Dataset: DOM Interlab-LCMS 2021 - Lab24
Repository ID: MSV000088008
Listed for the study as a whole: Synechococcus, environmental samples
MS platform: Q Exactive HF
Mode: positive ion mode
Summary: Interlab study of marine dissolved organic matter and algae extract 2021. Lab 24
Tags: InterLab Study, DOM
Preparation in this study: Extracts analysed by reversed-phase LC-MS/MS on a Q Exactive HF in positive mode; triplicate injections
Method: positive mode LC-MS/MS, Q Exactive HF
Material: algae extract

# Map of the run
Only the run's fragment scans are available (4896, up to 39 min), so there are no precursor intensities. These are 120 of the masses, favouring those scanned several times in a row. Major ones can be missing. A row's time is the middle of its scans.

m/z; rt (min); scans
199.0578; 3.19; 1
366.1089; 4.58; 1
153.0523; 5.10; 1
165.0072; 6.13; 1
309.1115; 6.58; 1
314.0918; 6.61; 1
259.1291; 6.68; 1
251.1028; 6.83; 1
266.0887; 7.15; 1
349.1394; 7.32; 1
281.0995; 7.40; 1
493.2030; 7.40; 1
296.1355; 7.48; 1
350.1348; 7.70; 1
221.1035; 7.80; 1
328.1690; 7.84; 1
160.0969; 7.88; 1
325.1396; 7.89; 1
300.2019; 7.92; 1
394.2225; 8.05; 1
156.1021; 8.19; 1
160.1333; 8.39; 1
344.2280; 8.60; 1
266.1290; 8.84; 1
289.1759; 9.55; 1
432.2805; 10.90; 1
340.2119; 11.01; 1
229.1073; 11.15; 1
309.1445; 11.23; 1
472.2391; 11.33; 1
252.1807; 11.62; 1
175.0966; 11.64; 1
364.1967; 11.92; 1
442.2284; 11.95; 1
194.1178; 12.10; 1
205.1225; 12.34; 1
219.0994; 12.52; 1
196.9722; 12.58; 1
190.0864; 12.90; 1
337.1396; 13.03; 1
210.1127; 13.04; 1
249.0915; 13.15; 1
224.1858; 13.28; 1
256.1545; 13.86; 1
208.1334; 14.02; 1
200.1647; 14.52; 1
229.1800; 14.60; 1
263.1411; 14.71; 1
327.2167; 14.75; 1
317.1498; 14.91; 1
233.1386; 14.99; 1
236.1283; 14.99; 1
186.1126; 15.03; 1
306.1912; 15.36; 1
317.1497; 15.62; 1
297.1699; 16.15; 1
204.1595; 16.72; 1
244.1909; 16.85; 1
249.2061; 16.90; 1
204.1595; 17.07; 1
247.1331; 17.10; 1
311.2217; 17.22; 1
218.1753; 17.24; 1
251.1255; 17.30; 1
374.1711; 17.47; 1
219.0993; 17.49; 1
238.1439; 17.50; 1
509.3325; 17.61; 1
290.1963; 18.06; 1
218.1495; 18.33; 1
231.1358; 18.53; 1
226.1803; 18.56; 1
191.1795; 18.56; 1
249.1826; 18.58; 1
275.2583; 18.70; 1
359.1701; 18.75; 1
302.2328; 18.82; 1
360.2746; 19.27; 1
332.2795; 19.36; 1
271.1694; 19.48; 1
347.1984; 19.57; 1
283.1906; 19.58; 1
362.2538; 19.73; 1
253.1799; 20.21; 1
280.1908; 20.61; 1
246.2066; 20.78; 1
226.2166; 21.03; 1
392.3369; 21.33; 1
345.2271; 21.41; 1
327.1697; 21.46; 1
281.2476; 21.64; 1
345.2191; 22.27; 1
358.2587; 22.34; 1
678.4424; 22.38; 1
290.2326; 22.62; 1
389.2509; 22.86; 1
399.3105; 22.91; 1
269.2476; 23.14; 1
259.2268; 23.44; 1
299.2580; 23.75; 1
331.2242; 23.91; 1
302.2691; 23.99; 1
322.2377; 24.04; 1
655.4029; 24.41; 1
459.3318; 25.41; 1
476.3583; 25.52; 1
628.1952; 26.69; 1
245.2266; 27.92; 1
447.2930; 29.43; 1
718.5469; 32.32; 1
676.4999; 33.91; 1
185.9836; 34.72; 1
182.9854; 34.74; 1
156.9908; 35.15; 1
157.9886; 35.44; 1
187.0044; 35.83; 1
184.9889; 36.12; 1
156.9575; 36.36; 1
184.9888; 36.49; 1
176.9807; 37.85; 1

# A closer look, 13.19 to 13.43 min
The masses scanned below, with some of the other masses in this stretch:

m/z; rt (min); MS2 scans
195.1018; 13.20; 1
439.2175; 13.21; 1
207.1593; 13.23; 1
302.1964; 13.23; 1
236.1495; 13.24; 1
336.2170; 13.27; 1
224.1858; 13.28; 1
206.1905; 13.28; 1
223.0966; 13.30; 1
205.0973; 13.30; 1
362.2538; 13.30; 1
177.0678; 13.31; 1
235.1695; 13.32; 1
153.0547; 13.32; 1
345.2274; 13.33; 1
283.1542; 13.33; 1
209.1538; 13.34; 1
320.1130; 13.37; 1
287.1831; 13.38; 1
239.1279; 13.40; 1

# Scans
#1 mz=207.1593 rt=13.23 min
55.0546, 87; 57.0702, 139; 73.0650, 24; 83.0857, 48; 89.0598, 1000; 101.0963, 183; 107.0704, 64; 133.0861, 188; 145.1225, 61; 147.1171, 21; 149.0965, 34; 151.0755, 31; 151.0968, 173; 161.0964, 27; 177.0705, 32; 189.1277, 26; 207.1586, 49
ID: [M+H]+ of C10H22O4: Triethylene glycol monobutyl ether, CCCCOCCOCCOCCO. Likely class: Organooxygen compounds.
Ranked candidates for C10H22O4 [M+H]+:
  Triethylene glycol monobutyl ether, CCCCOCCOCCOCCO 0.95
  not listed 0.05
Peaks:
  m/z 207.1586 precursor
  m/z 151.0968 C6H15O4+ from *OCCOCCOCCO
  m/z 145.1225 C8H17O2+ from *CCOCCOCCCC
  m/z 133.0861 C6H13O3+ from *CCOCCOCCO
  m/z 107.0704 C4H11O3+ from *OCCOCCO
  m/z 101.0963 C6H13O+ from *CCOCCCC
  m/z 89.0598 C4H9O2+ from *CCOCCO
  m/z 83.0857 C6H11+
  m/z 57.0702 C4H9+ from *CCCC
  m/z 55.0546 C4H7+

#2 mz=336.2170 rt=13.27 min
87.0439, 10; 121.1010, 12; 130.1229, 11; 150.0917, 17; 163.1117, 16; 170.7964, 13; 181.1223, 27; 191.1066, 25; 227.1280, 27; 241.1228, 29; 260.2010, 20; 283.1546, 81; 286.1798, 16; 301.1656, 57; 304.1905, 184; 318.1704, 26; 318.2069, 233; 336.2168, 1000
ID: Ion formula C19H30NO4+; adduct and structure open.
Ranked candidates for C19H29NO4 [M+H]+:
  COC1CCC2CC3N(C)CCC45C(OC1C24)C(=O)CC(C)C35O 0.18
  COC1=CC2C3CC4CCC(OC)C(O)C4C2(CCN3C)CC1=O 0.08
  CCCC(=O)C1=C(N2CCCCC2)CC(C)(C)C(C(=O)OC)C1=O 0.06
  not listed 0.68
Peaks:
  m/z 336.2168 precursor
  m/z 318.2069 C19H28NO3+ (loss of H2O)
  m/z 304.1905 C18H26NO3+ (loss of CH4O)
  m/z 286.1798 C18H24NO2+
  m/z 260.2010 C17H26NO+ (loss of C2H4O3)
  m/z 241.1228 C16H17O2+
  m/z 227.1280 C12H19O4+
  m/z 191.1066 C12H15O2+
  m/z 181.1223 C11H17O2+
  m/z 163.1117 C11H15O+
  m/z 150.0917 C9H12NO+
  m/z 130.1229 C7H16NO+
  m/z 87.0439 C4H7O2+

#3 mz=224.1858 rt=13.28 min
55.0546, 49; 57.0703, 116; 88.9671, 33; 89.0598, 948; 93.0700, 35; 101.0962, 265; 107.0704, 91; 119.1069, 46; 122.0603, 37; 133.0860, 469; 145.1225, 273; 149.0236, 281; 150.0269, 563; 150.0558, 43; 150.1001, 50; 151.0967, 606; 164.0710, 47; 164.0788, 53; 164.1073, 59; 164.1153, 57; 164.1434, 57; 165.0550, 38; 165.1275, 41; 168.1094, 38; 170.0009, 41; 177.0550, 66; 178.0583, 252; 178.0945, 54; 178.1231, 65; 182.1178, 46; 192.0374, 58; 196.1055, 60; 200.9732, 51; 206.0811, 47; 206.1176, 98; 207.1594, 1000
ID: Elutes with scan 1, and together they fit one molecule, C10H22O4, as [M+H]+ there and [M+NH4]+ here. Tentatively Triethylene glycol monobutyl ether, CCCCOCCOCCOCCO (C10H22O4, [M+NH4]+). Likely class: Organooxygen compounds.
Ranked candidates for C10H22O4 [M+NH4]+:
  Triethylene glycol monobutyl ether, CCCCOCCOCCOCCO 0.67
  not listed 0.33
Peaks:
  m/z 207.1594 C10H23O4+ (loss of NH3)
  m/z 151.0967 C6H15O4+ (loss of C4H11N)
  m/z 145.1225 C8H17O2+
  m/z 119.1069 C6H15O2+
  m/z 107.0704 C4H11O3+
  m/z 101.0962 C6H13O+
  m/z 89.0598 C4H9O2+
  m/z 57.0703 C4H9+
  m/z 55.0546 C4H7+

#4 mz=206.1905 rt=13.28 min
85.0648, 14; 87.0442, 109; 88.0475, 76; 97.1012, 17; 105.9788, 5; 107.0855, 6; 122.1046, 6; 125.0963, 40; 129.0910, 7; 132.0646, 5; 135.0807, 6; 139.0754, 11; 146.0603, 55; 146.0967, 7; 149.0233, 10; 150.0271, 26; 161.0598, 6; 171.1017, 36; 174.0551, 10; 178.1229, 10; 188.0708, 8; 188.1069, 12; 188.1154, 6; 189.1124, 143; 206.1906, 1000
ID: Low-mass fragments fit 97.1012 C7H13+.

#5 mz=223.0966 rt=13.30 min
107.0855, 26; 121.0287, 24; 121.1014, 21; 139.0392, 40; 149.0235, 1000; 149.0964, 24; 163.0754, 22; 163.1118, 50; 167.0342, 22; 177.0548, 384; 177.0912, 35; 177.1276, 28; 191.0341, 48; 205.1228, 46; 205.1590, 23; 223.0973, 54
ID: Tentatively Diethyl phthalate, CCOC(=O)c1ccccc1C(=O)OCC or a related isomer (C12H14O4, [M+H]+).
Ranked candidates for C12H14O4 [M+H]+:
  Diethyl phthalate, CCOC(=O)c1ccccc1C(=O)OCC 0.23
  not listed 0.77
Peaks:
  m/z 223.0973 precursor
  m/z 177.0548 C10H9O3+ (loss of C2H6O)
  m/z 149.0235 C8H5O3+ (loss of C4H10O)

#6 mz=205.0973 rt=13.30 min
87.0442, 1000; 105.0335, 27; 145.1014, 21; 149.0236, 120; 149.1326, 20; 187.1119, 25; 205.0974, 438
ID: C11H13N2O2+; most likely C11H12N2O2 as [M+H]+. No structure assigned.
Peaks:
  m/z 205.0974 precursor
  m/z 87.0442 C4H7O2+

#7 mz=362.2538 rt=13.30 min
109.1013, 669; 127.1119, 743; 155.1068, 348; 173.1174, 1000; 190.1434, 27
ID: Best ion formula, uncertain: C18H36NO6+.
Peaks:
  m/z 173.1174 C9H17O3+
  m/z 155.1068 C9H15O2+
  m/z 127.1119 C8H15O+
  m/z 109.1013 C8H13+

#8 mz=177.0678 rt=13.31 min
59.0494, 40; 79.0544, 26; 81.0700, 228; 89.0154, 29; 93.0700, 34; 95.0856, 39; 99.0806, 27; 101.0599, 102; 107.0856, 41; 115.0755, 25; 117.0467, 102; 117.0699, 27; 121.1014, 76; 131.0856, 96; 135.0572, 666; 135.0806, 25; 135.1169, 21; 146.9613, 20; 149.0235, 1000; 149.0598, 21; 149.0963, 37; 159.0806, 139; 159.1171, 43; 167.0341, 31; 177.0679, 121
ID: Losses from the precursor: C2H2O to 135.0572, C2H4O2 to 117.0467. Low-mass fragments fit 101.0599 C5H9O2+, 81.0700 C6H9+.

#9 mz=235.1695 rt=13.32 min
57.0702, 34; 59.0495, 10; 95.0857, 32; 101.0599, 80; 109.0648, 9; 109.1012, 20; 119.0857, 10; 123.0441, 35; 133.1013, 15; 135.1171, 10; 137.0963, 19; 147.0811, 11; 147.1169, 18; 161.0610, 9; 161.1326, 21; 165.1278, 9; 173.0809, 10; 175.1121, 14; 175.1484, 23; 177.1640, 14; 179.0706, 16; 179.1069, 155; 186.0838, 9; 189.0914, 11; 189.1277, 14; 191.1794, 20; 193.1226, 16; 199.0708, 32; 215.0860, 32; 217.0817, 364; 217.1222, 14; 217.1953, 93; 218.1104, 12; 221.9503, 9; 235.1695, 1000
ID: Best ion formula, uncertain: C15H23O2+.

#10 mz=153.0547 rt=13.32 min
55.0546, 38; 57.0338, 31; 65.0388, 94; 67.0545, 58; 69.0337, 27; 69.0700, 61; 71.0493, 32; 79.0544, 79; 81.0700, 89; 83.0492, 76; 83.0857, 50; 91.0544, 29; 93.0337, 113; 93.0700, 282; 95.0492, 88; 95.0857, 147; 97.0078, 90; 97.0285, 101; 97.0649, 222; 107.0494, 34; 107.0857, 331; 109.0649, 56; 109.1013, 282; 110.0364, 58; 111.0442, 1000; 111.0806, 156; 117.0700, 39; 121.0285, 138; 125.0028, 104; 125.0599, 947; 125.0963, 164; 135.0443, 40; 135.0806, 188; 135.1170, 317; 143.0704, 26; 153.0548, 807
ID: C8H9O3+; most likely C8H8O3 as [M+H]+. No structure assigned.
Peaks:
  m/z 153.0548 precursor
  m/z 125.0599 C7H9O2+ (loss of CO)
  m/z 121.0285 C7H5O2+ (loss of CH4O)
  m/z 111.0442 C6H7O2+ (loss of C2H2O)
  m/z 109.0649 C7H9O+ (loss of CO2)
  m/z 97.0649 C6H9O+ (loss of C2O2)
  m/z 97.0285 C5H5O2+ (loss of C3H4O)
  m/z 95.0492 C6H7O+ (loss of C2H2O2)
  m/z 93.0337 C6H5O+ (loss of C2H4O2)
  m/z 83.0492 C5H7O+ (loss of C3H2O2)
  m/z 81.0700 C6H9+ (loss of C2O3)
  m/z 79.0544 C6H7+ (loss of C2H2O3)
  m/z 69.0700 C5H9+ (loss of C3O3)
  m/z 67.0545 C5H7+ (loss of C3H2O3)
  m/z 65.0388 C5H5+ (loss of C3H4O3)

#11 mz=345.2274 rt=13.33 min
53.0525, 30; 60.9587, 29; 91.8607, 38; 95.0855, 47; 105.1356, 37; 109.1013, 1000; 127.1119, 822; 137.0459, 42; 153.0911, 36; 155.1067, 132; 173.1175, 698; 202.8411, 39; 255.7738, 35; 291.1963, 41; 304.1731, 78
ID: Best ion formula, uncertain: C18H33O6+.
Peaks:
  m/z 291.1963 C18H27O3+ (loss of 3 H2O)
  m/z 173.1175 C9H17O3+
  m/z 155.1067 C9H15O2+
  m/z 127.1119 C8H15O+
  m/z 109.1013 C8H13+
  m/z 95.0855 C7H11+

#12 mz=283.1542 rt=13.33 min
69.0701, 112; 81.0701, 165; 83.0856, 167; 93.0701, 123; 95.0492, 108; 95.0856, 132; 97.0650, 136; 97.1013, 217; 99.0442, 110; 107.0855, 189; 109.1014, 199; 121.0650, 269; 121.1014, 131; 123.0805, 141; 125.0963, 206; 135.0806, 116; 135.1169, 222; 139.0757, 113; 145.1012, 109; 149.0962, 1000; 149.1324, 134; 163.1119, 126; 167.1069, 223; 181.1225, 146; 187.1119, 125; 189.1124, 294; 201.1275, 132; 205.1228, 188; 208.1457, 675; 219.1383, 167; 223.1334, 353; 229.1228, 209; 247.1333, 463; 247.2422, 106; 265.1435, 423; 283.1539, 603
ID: Ion formula C15H23O5+; adduct and structure open.
Peaks:
  m/z 283.1539 precursor
  m/z 265.1435 C15H21O4+ (loss of H2O)
  m/z 247.1333 C15H19O3+ (loss of 2 H2O)
  m/z 229.1228 C15H17O2+ (loss of 3 H2O)
  m/z 223.1334 C13H19O3+ (loss of C2H4O2)
  m/z 219.1383 C14H19O2+ (loss of CH2O2 + H2O)
  m/z 208.1457 C13H20O2+•
  m/z 205.1228 C13H17O2+ (loss of C2H6O3)
  m/z 201.1275 C14H17O+
  m/z 189.1124 C9H17O4+ (loss of C6H6O)
  m/z 187.1119 C13H15O+
  m/z 181.1225 C11H17O2+
  m/z 167.1069 C10H15O2+
  m/z 163.1119 C11H15O+
  m/z 149.1324 C11H17+
  m/z 149.0962 C10H13O+
  m/z 145.1012 C11H13+
  m/z 139.0757 C8H11O2+
  m/z 135.1169 C10H15+
  m/z 135.0806 C9H11O+
  m/z 125.0963 C8H13O+
  m/z 123.0805 C8H11O+
  m/z 121.0650 C8H9O+
  m/z 109.1014 C8H13+
  m/z 107.0855 C8H11+
  m/z 99.0442 C5H7O2+
  m/z 97.1013 C7H13+
  m/z 97.0650 C6H9O+
  m/z 95.0856 C7H11+
  m/z 95.0492 C6H7O+
  m/z 93.0701 C7H9+
  m/z 83.0856 C6H11+
  m/z 81.0701 C6H9+
  m/z 69.0701 C5H9+

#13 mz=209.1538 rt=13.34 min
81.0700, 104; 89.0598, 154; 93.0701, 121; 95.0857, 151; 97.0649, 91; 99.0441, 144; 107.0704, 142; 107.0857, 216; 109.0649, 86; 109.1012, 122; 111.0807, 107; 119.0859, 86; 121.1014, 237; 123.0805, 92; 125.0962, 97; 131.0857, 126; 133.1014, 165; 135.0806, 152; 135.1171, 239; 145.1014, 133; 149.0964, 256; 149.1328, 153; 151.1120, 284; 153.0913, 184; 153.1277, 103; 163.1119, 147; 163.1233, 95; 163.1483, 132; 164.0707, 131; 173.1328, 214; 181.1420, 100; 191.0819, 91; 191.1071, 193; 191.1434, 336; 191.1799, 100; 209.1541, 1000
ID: Ion formula C13H21O2+; adduct and structure open.
Peaks:
  m/z 209.1541 precursor
  m/z 191.1434 C13H19O+ (loss of H2O)
  m/z 173.1328 C13H17+ (loss of 2 H2O)
  m/z 163.1483 C12H19+ (loss of CH2O2)
  m/z 163.1119 C11H15O+ (loss of C2H6O)
  m/z 153.1277 C10H17O+ (loss of C3H4O)
  m/z 153.0913 C9H13O2+ (loss of C4H8)
  m/z 151.1120 C10H15O+ (loss of C3H6O)
  m/z 149.1328 C11H17+ (loss of C2H4O2)
  m/z 149.0964 C10H13O+ (loss of C3H8O)
  m/z 145.1014 C11H13+
  m/z 135.1171 C10H15+ (loss of C3H6O2)
  m/z 135.0806 C9H11O+ (loss of C4H10O)
  m/z 133.1014 C10H13+ (loss of C3H8O2)
  m/z 131.0857 C10H11+
  m/z 125.0962 C8H13O+ (loss of C5H8O)
  m/z 123.0805 C8H11O+ (loss of C5H10O)
  m/z 119.0859 C9H11+ (loss of C4H10O2)
  m/z 111.0807 C7H11O+ (loss of C6H10O)
  m/z 109.1012 C8H13+
  m/z 109.0649 C7H9O+
  m/z 107.0857 C8H11+
  m/z 99.0441 C5H7O2+
  m/z 97.0649 C6H9O+
  m/z 95.0857 C7H11+
  m/z 93.0701 C7H9+
  m/z 81.0700 C6H9+

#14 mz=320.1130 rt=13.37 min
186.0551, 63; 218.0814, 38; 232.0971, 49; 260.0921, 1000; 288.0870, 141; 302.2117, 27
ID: C16H18NO6+; most likely C16H17NO6 as [M+H]+. No structure assigned.
Peaks:
  m/z 288.0870 C15H14NO5+ (loss of CH4O)
  m/z 260.0921 C14H14NO4+ (loss of C2H4O2)
  m/z 232.0971 C13H14NO3+ (loss of C3H4O3)
  m/z 186.0551 C11H8NO2+

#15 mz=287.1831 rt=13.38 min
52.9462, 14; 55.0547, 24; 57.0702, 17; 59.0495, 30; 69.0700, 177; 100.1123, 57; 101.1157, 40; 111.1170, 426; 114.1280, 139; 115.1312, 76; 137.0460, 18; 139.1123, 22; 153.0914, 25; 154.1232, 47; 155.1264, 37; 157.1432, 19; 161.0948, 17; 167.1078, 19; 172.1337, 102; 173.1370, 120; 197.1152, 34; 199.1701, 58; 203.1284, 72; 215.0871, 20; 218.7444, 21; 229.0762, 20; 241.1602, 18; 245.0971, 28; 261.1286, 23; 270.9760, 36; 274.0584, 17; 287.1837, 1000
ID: C13H28NaO5+; most likely C13H28O5 as [M+Na]+. No structure assigned. Another ion of the same compound would help confirm this.
Peaks:
  m/z 287.1837 precursor
  m/z 203.1284 C10H19O4+
  m/z 199.1701 C12H23O2+
  m/z 197.1152 C9H18NaO3+ (loss of C4H10O2)
  m/z 167.1078 C10H15O2+
  m/z 153.0914 C9H13O2+
  m/z 139.1123 C9H15O+
  m/z 111.1170 C8H15+
  m/z 69.0700 C5H9+
  m/z 59.0495 C3H7O+
  m/z 55.0547 C4H7+

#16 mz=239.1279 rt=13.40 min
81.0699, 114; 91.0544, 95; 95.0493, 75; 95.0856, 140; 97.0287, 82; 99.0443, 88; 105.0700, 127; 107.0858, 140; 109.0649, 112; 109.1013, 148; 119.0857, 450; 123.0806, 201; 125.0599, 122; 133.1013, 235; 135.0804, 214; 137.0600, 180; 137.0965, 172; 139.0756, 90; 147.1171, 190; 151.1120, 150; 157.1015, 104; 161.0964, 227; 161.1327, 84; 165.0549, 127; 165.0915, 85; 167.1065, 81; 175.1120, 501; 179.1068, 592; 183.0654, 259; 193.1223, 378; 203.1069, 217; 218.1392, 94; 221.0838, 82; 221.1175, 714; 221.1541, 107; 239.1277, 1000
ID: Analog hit: Methyl jasmonate | CCC=CCC1C(=O)CCC1CC(=O)OC | [M+H]+ | delta +13.9793 | +O -H2. Ion C13H19O4+, neutral C13H18O4. The scaffold is a hypothesis.
Peaks:
  m/z 239.1277 precursor
  m/z 221.1175 C13H17O3+ (loss of H2O)
  m/z 203.1069 C13H15O2+ (loss of 2 H2O)
  m/z 193.1223 C12H17O2+ (loss of CH2O2)
  m/z 183.0654 C9H11O4+ (loss of C4H8)
  m/z 179.1068 C11H15O2+ (loss of C2H4O2)
  m/z 175.1120 C12H15O+ (loss of CH2O2 + H2O)
  m/z 165.0915 C10H13O2+ (loss of C3H6O2)
  m/z 165.0549 C9H9O3+ (loss of C4H10O)
  m/z 161.1327 C12H17+ (loss of CH2O4)
  m/z 161.0964 C11H13O+ (loss of C2H6O3)
  m/z 151.1120 C10H15O+ (loss of C3H4O3)
  m/z 147.1171 C11H15+ (loss of C2H4O4)
  m/z 137.0965 C9H13O+
  m/z 137.0600 C8H9O2+
  m/z 135.0804 C9H11O+
  m/z 133.1013 C10H13+
  m/z 125.0599 C7H9O2+
  m/z 123.0806 C8H11O+
  m/z 119.0857 C9H11+
  m/z 109.1013 C8H13+
  m/z 109.0649 C7H9O+
  m/z 107.0858 C8H11+
  m/z 105.0700 C8H9+
  m/z 99.0443 C5H7O2+
  m/z 97.0287 C5H5O2+
  m/z 95.0856 C7H11+
  m/z 95.0493 C6H7O+
  m/z 91.0544 C7H7+
  m/z 81.0699 C6H9+

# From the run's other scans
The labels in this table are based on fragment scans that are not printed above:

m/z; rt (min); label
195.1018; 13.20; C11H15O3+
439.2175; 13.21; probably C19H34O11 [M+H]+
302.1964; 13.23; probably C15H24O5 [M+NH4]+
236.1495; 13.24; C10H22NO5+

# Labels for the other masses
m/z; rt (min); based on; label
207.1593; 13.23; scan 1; Triethylene glycol monobutyl ether, C10H22O4 [M+H]+, usually a lab contaminant
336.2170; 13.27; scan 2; C19H30NO4+
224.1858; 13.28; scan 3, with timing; probably [M+NH4]+ of the molecule that gives 207.1593 (Triethylene glycol monobutyl ether), usually a lab contaminant
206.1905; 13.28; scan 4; no label
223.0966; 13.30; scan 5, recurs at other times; tentatively Diethyl phthalate or an isomer, C12H14O4 [M+H]+, usually a lab contaminant (perhaps background, or a peak's tail)
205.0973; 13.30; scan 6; probably C11H12N2O2 [M+H]+
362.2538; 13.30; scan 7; tentatively C18H36NO6+
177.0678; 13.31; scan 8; no label
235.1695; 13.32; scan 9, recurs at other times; tentatively C15H23O2+ (perhaps background, or a peak's tail)
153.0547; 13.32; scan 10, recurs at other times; probably C8H8O3 [M+H]+ (perhaps background, or a peak's tail)
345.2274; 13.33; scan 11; tentatively C18H33O6+
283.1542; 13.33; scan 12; C15H23O5+
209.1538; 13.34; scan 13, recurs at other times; C13H21O2+ (perhaps background, or a peak's tail)
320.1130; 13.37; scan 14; probably C16H17NO6 [M+H]+
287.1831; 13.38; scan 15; probably C13H28O5 [M+Na]+
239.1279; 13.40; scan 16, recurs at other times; probably C13H18O4 [M+H]+ (perhaps background, or a peak's tail)

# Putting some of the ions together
- At 13.23 min, 2 masses probably come from one molecule, Triethylene glycol monobutyl ether (C10H22O4), usually a lab contaminant: 207.1593 [M+H]+ and 224.1858 [M+NH4]+.